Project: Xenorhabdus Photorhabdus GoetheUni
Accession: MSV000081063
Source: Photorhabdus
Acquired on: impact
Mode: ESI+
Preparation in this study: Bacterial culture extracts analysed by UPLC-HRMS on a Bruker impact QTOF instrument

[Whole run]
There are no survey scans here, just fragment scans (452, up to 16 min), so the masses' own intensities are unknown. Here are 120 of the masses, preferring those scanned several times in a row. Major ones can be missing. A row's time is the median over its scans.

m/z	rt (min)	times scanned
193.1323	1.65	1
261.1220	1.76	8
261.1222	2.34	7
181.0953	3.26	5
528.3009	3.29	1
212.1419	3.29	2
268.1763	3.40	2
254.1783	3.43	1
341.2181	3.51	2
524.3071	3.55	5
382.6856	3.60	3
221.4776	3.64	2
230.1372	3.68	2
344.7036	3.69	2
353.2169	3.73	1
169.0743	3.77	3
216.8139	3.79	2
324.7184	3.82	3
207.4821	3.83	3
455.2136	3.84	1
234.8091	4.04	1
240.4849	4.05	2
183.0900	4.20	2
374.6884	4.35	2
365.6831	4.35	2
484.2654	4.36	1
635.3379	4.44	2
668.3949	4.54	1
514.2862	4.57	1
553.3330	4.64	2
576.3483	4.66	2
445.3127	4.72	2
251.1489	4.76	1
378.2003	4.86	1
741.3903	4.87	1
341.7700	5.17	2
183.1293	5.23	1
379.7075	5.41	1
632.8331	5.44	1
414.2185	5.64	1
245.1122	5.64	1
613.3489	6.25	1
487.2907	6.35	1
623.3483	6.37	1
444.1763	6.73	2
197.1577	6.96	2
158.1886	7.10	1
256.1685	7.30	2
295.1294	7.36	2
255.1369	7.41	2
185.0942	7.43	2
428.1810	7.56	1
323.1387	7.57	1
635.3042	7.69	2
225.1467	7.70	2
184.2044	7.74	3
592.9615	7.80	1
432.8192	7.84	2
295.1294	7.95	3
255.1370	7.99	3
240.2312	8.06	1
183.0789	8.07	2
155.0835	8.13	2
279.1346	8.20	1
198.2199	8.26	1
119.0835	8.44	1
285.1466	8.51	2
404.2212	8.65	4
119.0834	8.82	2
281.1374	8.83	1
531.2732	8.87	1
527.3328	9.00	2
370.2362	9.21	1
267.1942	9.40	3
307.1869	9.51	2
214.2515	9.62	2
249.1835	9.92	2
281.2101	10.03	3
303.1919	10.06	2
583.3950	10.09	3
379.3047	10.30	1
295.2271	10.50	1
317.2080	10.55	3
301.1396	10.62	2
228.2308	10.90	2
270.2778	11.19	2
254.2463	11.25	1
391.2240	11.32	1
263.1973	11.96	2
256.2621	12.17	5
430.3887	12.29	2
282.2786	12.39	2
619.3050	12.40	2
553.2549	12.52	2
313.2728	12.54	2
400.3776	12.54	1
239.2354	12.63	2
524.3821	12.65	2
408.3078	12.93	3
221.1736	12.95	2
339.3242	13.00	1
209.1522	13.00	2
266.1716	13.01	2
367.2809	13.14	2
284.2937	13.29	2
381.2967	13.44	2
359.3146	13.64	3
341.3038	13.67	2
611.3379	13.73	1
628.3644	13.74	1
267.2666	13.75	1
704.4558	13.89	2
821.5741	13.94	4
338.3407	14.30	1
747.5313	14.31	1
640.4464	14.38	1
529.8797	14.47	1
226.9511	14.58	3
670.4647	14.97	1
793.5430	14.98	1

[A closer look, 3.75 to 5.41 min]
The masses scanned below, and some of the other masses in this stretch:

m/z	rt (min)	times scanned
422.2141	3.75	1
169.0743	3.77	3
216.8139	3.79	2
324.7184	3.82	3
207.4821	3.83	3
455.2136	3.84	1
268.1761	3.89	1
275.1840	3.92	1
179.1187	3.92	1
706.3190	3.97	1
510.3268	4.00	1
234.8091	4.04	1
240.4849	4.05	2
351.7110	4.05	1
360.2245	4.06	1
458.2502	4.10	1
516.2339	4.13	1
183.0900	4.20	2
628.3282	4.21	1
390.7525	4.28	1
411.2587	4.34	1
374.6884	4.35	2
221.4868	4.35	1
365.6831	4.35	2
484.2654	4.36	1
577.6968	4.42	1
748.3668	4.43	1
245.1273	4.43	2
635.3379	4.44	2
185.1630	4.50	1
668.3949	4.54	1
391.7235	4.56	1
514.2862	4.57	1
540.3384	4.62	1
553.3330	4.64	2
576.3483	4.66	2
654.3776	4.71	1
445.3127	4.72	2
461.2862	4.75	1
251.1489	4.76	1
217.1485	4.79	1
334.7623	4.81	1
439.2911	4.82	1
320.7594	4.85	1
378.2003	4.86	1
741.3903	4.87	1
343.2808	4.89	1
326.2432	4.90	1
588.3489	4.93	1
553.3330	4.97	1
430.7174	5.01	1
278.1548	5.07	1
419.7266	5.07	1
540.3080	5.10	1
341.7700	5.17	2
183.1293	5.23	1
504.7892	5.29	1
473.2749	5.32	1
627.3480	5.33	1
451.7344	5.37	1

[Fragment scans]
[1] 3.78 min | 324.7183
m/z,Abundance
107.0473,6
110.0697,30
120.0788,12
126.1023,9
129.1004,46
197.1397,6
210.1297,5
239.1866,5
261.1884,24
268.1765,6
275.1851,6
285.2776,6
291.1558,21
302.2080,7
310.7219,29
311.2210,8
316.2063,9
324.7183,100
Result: No confident match or formula.

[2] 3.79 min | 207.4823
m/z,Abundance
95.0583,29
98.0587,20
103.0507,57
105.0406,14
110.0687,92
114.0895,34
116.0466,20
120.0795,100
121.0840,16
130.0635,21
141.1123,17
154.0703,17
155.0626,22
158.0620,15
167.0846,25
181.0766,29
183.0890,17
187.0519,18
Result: Unassigned.

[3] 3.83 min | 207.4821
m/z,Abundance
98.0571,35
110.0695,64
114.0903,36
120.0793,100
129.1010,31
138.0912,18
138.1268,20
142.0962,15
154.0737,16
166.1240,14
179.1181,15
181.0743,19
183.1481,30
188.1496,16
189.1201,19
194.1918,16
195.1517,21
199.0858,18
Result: Unknown.

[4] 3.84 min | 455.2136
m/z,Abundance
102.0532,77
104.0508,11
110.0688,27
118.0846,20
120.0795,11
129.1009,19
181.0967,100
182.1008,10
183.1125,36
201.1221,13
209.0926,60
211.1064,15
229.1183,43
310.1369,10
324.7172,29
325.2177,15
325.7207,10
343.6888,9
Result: Composition C20H31N4O8+; not identified further.
Peak assignments:
102.0532 C4H8NO2+
110.0688 C5H8N3+
118.0846 C5H12NO2+
120.0795 C8H10N+
129.1009 C6H13N2O+
181.0967 C9H13N2O2+
183.1125 C9H15N2O2+
201.1221 C9H17N2O3+
211.1064 C10H15N2O3+
310.1369 C14H20N3O5+ (loss of C6H11NO3)
325.2177 C16H29N4O3+ (loss of C4H2O5)

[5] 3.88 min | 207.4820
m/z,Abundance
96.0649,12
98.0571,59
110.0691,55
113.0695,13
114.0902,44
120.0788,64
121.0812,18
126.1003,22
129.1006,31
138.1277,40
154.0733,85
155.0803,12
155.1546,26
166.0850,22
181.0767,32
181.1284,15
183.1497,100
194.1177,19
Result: Unassigned.

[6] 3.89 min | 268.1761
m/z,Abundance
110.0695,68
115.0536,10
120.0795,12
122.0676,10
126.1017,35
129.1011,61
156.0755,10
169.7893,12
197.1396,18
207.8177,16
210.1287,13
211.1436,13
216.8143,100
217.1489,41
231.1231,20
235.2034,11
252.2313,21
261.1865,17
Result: By mass alone: 115.0536 C9H7+.

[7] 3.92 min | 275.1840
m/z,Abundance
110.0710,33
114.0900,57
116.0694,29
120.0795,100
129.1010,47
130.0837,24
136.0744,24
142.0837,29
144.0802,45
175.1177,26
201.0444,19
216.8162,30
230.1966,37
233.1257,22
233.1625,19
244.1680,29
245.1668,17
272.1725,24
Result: No confident match or formula.

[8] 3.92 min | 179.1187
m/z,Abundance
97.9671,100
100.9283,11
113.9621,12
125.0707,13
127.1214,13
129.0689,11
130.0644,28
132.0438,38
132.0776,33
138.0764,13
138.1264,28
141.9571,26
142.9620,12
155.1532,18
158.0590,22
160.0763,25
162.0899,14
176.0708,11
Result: No confident match or formula.

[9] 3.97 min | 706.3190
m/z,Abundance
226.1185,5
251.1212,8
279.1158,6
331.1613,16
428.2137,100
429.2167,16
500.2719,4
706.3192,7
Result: Ion C32H48N7O9S+, likely [M+H]+ of C32H47N7O9S; structure open. Class: Polypeptides.
Chance of each structure for C32H47N7O9S [M+H]+:
CSCCC(N)C(=O)NC(Cc1ccccc1)C(=O)N1CCCC1C(=O)N1CCCC1C(=O)NC(CCC(N)=O)C(=O)NC(CO)C(=O)O (in silico): 0.21
none of these: 0.79

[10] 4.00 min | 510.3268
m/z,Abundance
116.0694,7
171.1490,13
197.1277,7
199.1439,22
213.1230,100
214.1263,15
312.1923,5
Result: [M+H]+ of C25H43N5O6; probably CC(C)C(N)C(=O)NC(C(=O)NC(C(=O)N1CCCC1C(=O)N1CCCC1C(=O)O)C(C)C)C(C)C or a near isomer.
Peak assignments:
116.0694 C5H10NO2+
171.1490 C9H19N2O+
197.1277 C10H17N2O2+
199.1439 C10H19N2O2+
312.1923 C15H26N3O4+ (loss of C10H18N2O2)

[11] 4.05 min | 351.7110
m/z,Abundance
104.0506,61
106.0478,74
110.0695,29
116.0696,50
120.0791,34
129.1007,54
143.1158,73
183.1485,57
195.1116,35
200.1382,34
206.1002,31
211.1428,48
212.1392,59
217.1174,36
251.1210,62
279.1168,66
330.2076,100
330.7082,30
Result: By mass alone: 116.0696 C5H10NO2+, 106.0478 C3H8NO3+.

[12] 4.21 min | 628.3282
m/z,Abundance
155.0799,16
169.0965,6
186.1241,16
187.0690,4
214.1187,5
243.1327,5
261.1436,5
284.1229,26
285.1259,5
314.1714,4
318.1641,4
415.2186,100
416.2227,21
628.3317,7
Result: Ion C27H46N7O10+, likely [M+H]+ of C27H45N7O10; structure open.
Chance of each structure for C27H45N7O10 [M+H]+:
CCC(C)C(NC(=O)C(CCC(=O)O)NC(=O)CNC(=O)C1CCCN1C(=O)C(NC(=O)C(N)CC(N)=O)C(C)C)C(=O)O (in silico): 0.08
CC(C)CC(NC(=O)C(CCC(=O)O)NC(=O)CNC(=O)C1CCCN1C(=O)C(NC(=O)C(N)CC(N)=O)C(C)C)C(=O)O (in silico): 0.03
none of these: 0.89
Peak assignments:
155.0799 C7H11N2O2+
169.0965 C8H13N2O2+
186.1241 C13H16N+

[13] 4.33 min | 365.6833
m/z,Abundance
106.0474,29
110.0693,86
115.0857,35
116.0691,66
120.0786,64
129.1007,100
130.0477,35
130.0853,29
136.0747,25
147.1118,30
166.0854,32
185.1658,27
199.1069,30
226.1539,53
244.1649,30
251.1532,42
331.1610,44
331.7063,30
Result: By mass alone: 116.0691 C5H10NO2+, 115.0857 C5H11N2O+, 106.0474 C3H8NO3+.

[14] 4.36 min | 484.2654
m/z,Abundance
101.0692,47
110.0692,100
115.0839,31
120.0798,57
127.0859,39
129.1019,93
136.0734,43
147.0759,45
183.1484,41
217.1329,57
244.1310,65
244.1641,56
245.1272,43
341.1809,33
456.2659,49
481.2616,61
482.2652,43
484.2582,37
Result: Mass differences fit CO to 456.2659. By mass alone: 115.0839 C5H11N2O+, 101.0692 C4H9N2O+.

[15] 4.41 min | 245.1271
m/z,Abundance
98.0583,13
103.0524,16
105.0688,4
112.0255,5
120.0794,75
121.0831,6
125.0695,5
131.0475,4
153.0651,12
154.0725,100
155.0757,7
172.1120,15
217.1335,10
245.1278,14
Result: Composition C14H17N2O2+; not identified further.
Peak assignments:
98.0583 C5H8NO+ (loss of C9H9NO)
103.0524 C8H7+ (loss of C6H10N2O2)
105.0688 C8H9+ (loss of C6H8N2O2)
120.0794 C8H10N+ (loss of C6H7NO2)
125.0695 C6H9N2O+ (loss of C8H8O)
131.0475 C9H7O+ (loss of C5H10N2O)
153.0651 C7H9N2O2+ (loss of C7H8)
172.1120 C12H14N+ (loss of C2H3NO2)
217.1335 C13H17N2O+ (loss of CO)
245.1278 C14H17N2O2+ (precursor)

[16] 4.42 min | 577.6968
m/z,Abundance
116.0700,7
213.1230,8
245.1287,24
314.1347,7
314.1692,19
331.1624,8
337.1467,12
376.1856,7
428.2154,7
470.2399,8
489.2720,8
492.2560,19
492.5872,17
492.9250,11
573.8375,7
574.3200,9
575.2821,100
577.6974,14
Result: By mass alone: 116.0700 C5H10NO2+.

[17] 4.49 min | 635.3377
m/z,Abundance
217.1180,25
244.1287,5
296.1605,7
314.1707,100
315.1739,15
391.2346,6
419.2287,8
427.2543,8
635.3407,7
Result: Ion C30H47N6O9+, likely [M+H]+ of C30H46N6O9; structure open.
Chance of each structure for C30H46N6O9 [M+H]+:
CC(C)CC(NC(=O)C1CCCN1C(=O)C1CCC(=O)N1)C(=O)N1CCCC1C(=O)N1CCCC1C(=O)NC(C(=O)O)C(C)O (in silico): 0.13
CCC(C)C(NC(=O)C1CCCN1C(=O)C1CCC(=O)N1)C(=O)N1CCCC1C(=O)N1CCCC1C(=O)NC(C(=O)O)C(C)O (in silico): 0.03
none of these: 0.84
Peak assignments:
419.2287 C21H31N4O5+
635.3407 C30H47N6O9+ (precursor)

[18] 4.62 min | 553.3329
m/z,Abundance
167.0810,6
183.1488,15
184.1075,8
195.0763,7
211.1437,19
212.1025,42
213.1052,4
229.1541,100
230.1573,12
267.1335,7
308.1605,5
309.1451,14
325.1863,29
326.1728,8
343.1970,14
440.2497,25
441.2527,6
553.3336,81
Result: Ion C26H45N6O7+, likely [M+H]+ of C26H44N6O7; structure open.
Peak assignments:
167.0810 C8H11N2O2+
183.1488 C10H19N2O+
195.0763 C9H11N2O3+
308.1605 C15H22N3O4+
309.1451 C15H21N2O5+
325.1863 C15H25N4O4+
553.3336 C26H45N6O7+ (precursor)

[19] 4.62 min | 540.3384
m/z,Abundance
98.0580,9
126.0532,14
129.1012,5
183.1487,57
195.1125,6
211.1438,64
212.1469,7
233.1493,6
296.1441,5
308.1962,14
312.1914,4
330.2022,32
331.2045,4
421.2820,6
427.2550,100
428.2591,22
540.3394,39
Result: Ion C26H46N5O7+, likely [M+H]+ of C26H45N5O7; structure open.
Chance of each structure for C26H45N5O7 [M+H]+:
CCC(C)C(N)C(=O)N1CCCC1C(=O)N1CCCC1C(=O)NC(CC(C)C)C(=O)NC(C(=O)O)C(C)O: 0.46
CCC(C)C(N)C(=O)N1CCCC1C(=O)N1CCCC1C(=O)NC(C(=O)NC(C(=O)O)C(C)O)C(C)CC (in silico): 0.04
CC(C)CC(N)C(=O)N1CCCC1C(=O)N1CCCC1C(=O)NC(CC(C)C)C(=O)NC(C(=O)O)C(C)O (in silico): 0.03
none of these: 0.47
Peak assignments:
98.0580 C5H8NO+
126.0532 C6H8NO2+
129.1012 C6H13N2O+
183.1487 C10H19N2O+
195.1125 C10H15N2O2+
308.1962 C16H26N3O3+
312.1914 C15H26N3O4+
540.3394 C26H46N5O7+ (precursor)

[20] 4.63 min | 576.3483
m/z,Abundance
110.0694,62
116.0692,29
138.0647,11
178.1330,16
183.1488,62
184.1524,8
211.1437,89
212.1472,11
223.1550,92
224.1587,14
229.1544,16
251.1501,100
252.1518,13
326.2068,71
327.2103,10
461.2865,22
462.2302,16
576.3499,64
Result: Ion C28H46N7O6+, likely [M+H]+ of C28H45N7O6; structure open. Class: Polypeptides.
Chance of each structure for C28H45N7O6 [M+H]+:
CC(C)CC(NC(=O)C1CCCN1C(=O)C(CC(C)C)NC(=O)C(N)Cc1cnc[nH]1)C(=O)N1CCCC1C(=O)O: 0.13
CCC(C)C(NC(=O)C1CCCN1C(=O)C(NC(=O)C(N)Cc1cnc[nH]1)C(C)CC)C(=O)N1CCCC1C(=O)O (in silico): 0.04
CCC(C)C(NC(=O)C(N)Cc1cnc[nH]1)C(=O)N1CCCC1C(=O)NC(CC(C)C)C(=O)N1CCCC1C(=O)O (in silico): 0.03
none of these: 0.80
Peak assignments:
110.0694 C5H8N3+
116.0692 C5H10NO2+
138.0647 C6H8N3O+
178.1330 C10H16N3+
183.1488 C10H19N2O+
462.2302 C22H32N5O6+ (loss of C6H14N2)
576.3499 C28H46N7O6+ (precursor)

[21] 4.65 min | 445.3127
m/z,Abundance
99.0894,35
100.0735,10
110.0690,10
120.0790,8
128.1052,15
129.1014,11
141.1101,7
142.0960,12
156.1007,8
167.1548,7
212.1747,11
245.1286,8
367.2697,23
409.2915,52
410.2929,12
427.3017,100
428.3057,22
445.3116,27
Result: Tentative composition C20H41N6O5+. This ion alone may not settle the call.
Peak assignments:
99.0894 C5H11N2+
110.0690 C5H8N3+
120.0790 C8H10N+
128.1052 C7H14NO+
129.1014 C6H13N2O+
142.0960 C6H12N3O+
156.1007 C8H14NO2+
212.1747 C11H22N3O+
367.2697 C19H35N4O3+ (loss of CH6N2O2)
409.2915 C20H37N6O3+ (loss of 2 H2O)
427.3017 C20H39N6O4+ (loss of H2O)
445.3116 C20H41N6O5+ (precursor)

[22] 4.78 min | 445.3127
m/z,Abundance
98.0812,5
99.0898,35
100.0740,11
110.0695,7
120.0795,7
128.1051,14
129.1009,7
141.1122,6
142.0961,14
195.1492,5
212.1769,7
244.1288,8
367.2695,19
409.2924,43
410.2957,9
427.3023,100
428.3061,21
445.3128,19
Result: Composition C20H41N6O5+; not identified further. This ion alone may not settle the call.
Peak assignments:
99.0898 C5H11N2+
100.0740 C5H10NO+
110.0695 C5H8N3+
120.0795 C8H10N+
128.1051 C7H14NO+
129.1009 C6H13N2O+
141.1122 C6H13N4+
142.0961 C6H12N3O+
195.1492 C11H19N2O+
367.2695 C19H35N4O3+ (loss of CH6N2O2)
409.2924 C20H37N6O3+ (loss of 2 H2O)
427.3023 C20H39N6O4+ (loss of H2O)
445.3128 C20H41N6O5+ (precursor)

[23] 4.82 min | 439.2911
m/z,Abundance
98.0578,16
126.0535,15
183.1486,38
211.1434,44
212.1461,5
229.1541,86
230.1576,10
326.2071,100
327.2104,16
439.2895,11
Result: Ion C22H39N4O5+, likely [M+H]+ of C22H38N4O5; structure open. Class: Polypeptides.
Chance of each structure for C22H38N4O5 [M+H]+:
CC(C)CC(N)C(=O)N1CCCC1C(=O)N1CCCC1C(=O)NC(CC(C)C)C(=O)O: 0.09
CCC(C)C(N)C(=O)N1CCCC1C(=O)N1CCCC1C(=O)NC(CC(C)C)C(=O)O (in silico): 0.07
CCC(C)C(NC(=O)C1CCCN1C(=O)C1CCCN1C(=O)C(N)CC(C)C)C(=O)O (in silico): 0.04
CCC(C)C(N)C(=O)N1CCCC1C(=O)N1CCCC1C(=O)NC(C(=O)O)C(C)CC (in silico): 0.04
none of these: 0.76
Peak assignments:
126.0535 C6H8NO2+
183.1486 C10H19N2O+
211.1434 C11H19N2O2+
439.2895 C22H39N4O5+ (precursor)

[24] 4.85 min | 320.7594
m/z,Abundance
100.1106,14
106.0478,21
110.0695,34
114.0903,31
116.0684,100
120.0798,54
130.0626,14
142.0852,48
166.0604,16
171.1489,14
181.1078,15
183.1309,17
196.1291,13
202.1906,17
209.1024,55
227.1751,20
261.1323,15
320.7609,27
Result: By mass alone: 116.0684 C5H10NO2+, 106.0478 C3H8NO3+, 100.1106 C6H14N+.

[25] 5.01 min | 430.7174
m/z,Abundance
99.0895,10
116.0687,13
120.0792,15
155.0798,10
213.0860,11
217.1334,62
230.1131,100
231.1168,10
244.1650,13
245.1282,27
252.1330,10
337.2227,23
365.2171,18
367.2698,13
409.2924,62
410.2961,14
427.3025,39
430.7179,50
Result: By mass alone: 116.0687 C5H10NO2+, 99.0895 C5H11N2+.

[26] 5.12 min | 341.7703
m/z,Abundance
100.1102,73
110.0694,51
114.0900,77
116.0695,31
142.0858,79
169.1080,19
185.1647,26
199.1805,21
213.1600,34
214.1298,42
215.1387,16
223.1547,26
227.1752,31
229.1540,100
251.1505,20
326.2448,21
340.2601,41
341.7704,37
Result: By mass alone: 116.0695 C5H10NO2+, 100.1102 C6H14N+.

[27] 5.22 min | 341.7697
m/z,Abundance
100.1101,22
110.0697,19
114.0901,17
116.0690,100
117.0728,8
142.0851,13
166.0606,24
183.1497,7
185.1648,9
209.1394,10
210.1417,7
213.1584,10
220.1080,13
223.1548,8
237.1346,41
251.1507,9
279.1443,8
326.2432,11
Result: By mass alone: 116.0690 C5H10NO2+, 100.1101 C6H14N+.

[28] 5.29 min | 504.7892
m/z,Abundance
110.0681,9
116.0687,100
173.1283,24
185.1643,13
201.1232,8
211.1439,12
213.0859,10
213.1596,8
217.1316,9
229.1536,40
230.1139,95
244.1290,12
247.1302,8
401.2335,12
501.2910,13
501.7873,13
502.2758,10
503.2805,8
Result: By mass alone: 116.0687 C5H10NO2+.

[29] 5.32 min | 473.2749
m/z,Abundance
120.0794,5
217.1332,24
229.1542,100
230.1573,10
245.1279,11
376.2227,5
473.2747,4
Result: Ion C25H37N4O5+, likely [M+H]+ of C25H36N4O5; structure open. Class: Polypeptides.
Chance of each structure for C25H36N4O5 [M+H]+:
CCC(C)C(NC(=O)C1CCCN1C(=O)C(Cc1ccccc1)NC(=O)C1CCCN1)C(=O)O (in silico): 0.19
CC(C)CC(NC(=O)C1CCCN1C(=O)C(Cc1ccccc1)NC(=O)C1CCCN1)C(=O)O (in silico): 0.03
none of these: 0.78
Peak assignments:
120.0794 C8H10N+
217.1332 C13H17N2O+
473.2747 C25H37N4O5+ (precursor)

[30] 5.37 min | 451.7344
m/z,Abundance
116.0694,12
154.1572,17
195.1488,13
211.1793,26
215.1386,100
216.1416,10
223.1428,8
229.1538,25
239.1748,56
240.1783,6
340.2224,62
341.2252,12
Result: By mass alone: 154.1572 C10H20N+, 116.0694 C5H10NO2+.

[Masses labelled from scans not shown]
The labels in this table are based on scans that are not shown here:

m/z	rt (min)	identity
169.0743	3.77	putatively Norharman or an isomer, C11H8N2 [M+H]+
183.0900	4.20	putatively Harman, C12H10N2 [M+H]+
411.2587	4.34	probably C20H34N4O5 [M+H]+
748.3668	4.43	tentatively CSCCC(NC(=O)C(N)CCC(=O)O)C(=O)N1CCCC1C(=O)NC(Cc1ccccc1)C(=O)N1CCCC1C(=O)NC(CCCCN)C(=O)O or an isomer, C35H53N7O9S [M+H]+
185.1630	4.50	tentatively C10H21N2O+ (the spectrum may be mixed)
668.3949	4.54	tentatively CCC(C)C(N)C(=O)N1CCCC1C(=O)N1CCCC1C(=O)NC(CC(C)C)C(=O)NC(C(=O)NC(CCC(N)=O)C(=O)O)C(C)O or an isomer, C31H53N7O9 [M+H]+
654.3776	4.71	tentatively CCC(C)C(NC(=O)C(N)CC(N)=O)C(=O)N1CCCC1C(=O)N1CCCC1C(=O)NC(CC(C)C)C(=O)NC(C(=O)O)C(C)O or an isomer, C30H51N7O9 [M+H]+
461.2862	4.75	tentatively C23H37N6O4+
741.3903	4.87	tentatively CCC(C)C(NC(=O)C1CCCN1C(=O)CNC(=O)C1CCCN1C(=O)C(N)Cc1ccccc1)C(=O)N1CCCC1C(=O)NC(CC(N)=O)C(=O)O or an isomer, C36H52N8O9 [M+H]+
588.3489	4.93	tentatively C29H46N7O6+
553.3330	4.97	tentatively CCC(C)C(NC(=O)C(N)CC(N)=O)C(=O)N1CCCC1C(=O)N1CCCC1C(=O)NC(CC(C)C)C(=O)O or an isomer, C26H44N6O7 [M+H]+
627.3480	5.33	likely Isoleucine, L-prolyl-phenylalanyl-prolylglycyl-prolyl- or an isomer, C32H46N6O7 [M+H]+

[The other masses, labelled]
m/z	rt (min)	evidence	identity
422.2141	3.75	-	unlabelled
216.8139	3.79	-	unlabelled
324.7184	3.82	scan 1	unlabelled
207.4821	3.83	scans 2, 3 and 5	unlabelled
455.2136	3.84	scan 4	C20H31N4O8+
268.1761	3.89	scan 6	unlabelled
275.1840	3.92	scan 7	unlabelled
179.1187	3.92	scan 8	unlabelled
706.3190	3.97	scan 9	probably C32H47N7O9S [M+H]+
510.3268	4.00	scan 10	likely CC(C)C(N)C(=O)NC(C(=O)NC(C(=O)N1CCCC1C(=O)N1CCCC1C(=O)O)C(C)C)C(C)C or an isomer, C25H43N5O6 [M+H]+
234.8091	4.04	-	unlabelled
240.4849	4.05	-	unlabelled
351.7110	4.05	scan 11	unlabelled
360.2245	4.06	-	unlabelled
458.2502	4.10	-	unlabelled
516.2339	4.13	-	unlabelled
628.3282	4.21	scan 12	probably C27H45N7O10 [M+H]+
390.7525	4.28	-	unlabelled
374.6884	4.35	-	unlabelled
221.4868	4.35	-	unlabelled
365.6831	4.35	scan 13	unlabelled
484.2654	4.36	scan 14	unlabelled
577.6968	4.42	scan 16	unlabelled
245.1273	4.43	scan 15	C14H17N2O2+
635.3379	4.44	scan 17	probably C30H46N6O9 [M+H]+
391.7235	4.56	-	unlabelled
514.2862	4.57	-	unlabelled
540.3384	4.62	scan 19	probably C26H45N5O7 [M+H]+
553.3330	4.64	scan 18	probably C26H44N6O7 [M+H]+
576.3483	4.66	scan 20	probably C28H45N7O6 [M+H]+
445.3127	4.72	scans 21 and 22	tentatively C20H41N6O5+
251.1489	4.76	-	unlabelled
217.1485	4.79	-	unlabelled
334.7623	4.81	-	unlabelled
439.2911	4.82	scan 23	probably C22H38N4O5 [M+H]+
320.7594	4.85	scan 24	unlabelled
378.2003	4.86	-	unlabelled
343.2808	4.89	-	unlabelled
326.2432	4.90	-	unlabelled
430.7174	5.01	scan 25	unlabelled
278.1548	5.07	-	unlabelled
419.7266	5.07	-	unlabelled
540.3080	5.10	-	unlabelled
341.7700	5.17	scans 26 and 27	unlabelled
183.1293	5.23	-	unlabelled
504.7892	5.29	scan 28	unlabelled
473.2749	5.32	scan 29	probably C25H36N4O5 [M+H]+
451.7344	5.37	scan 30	unlabelled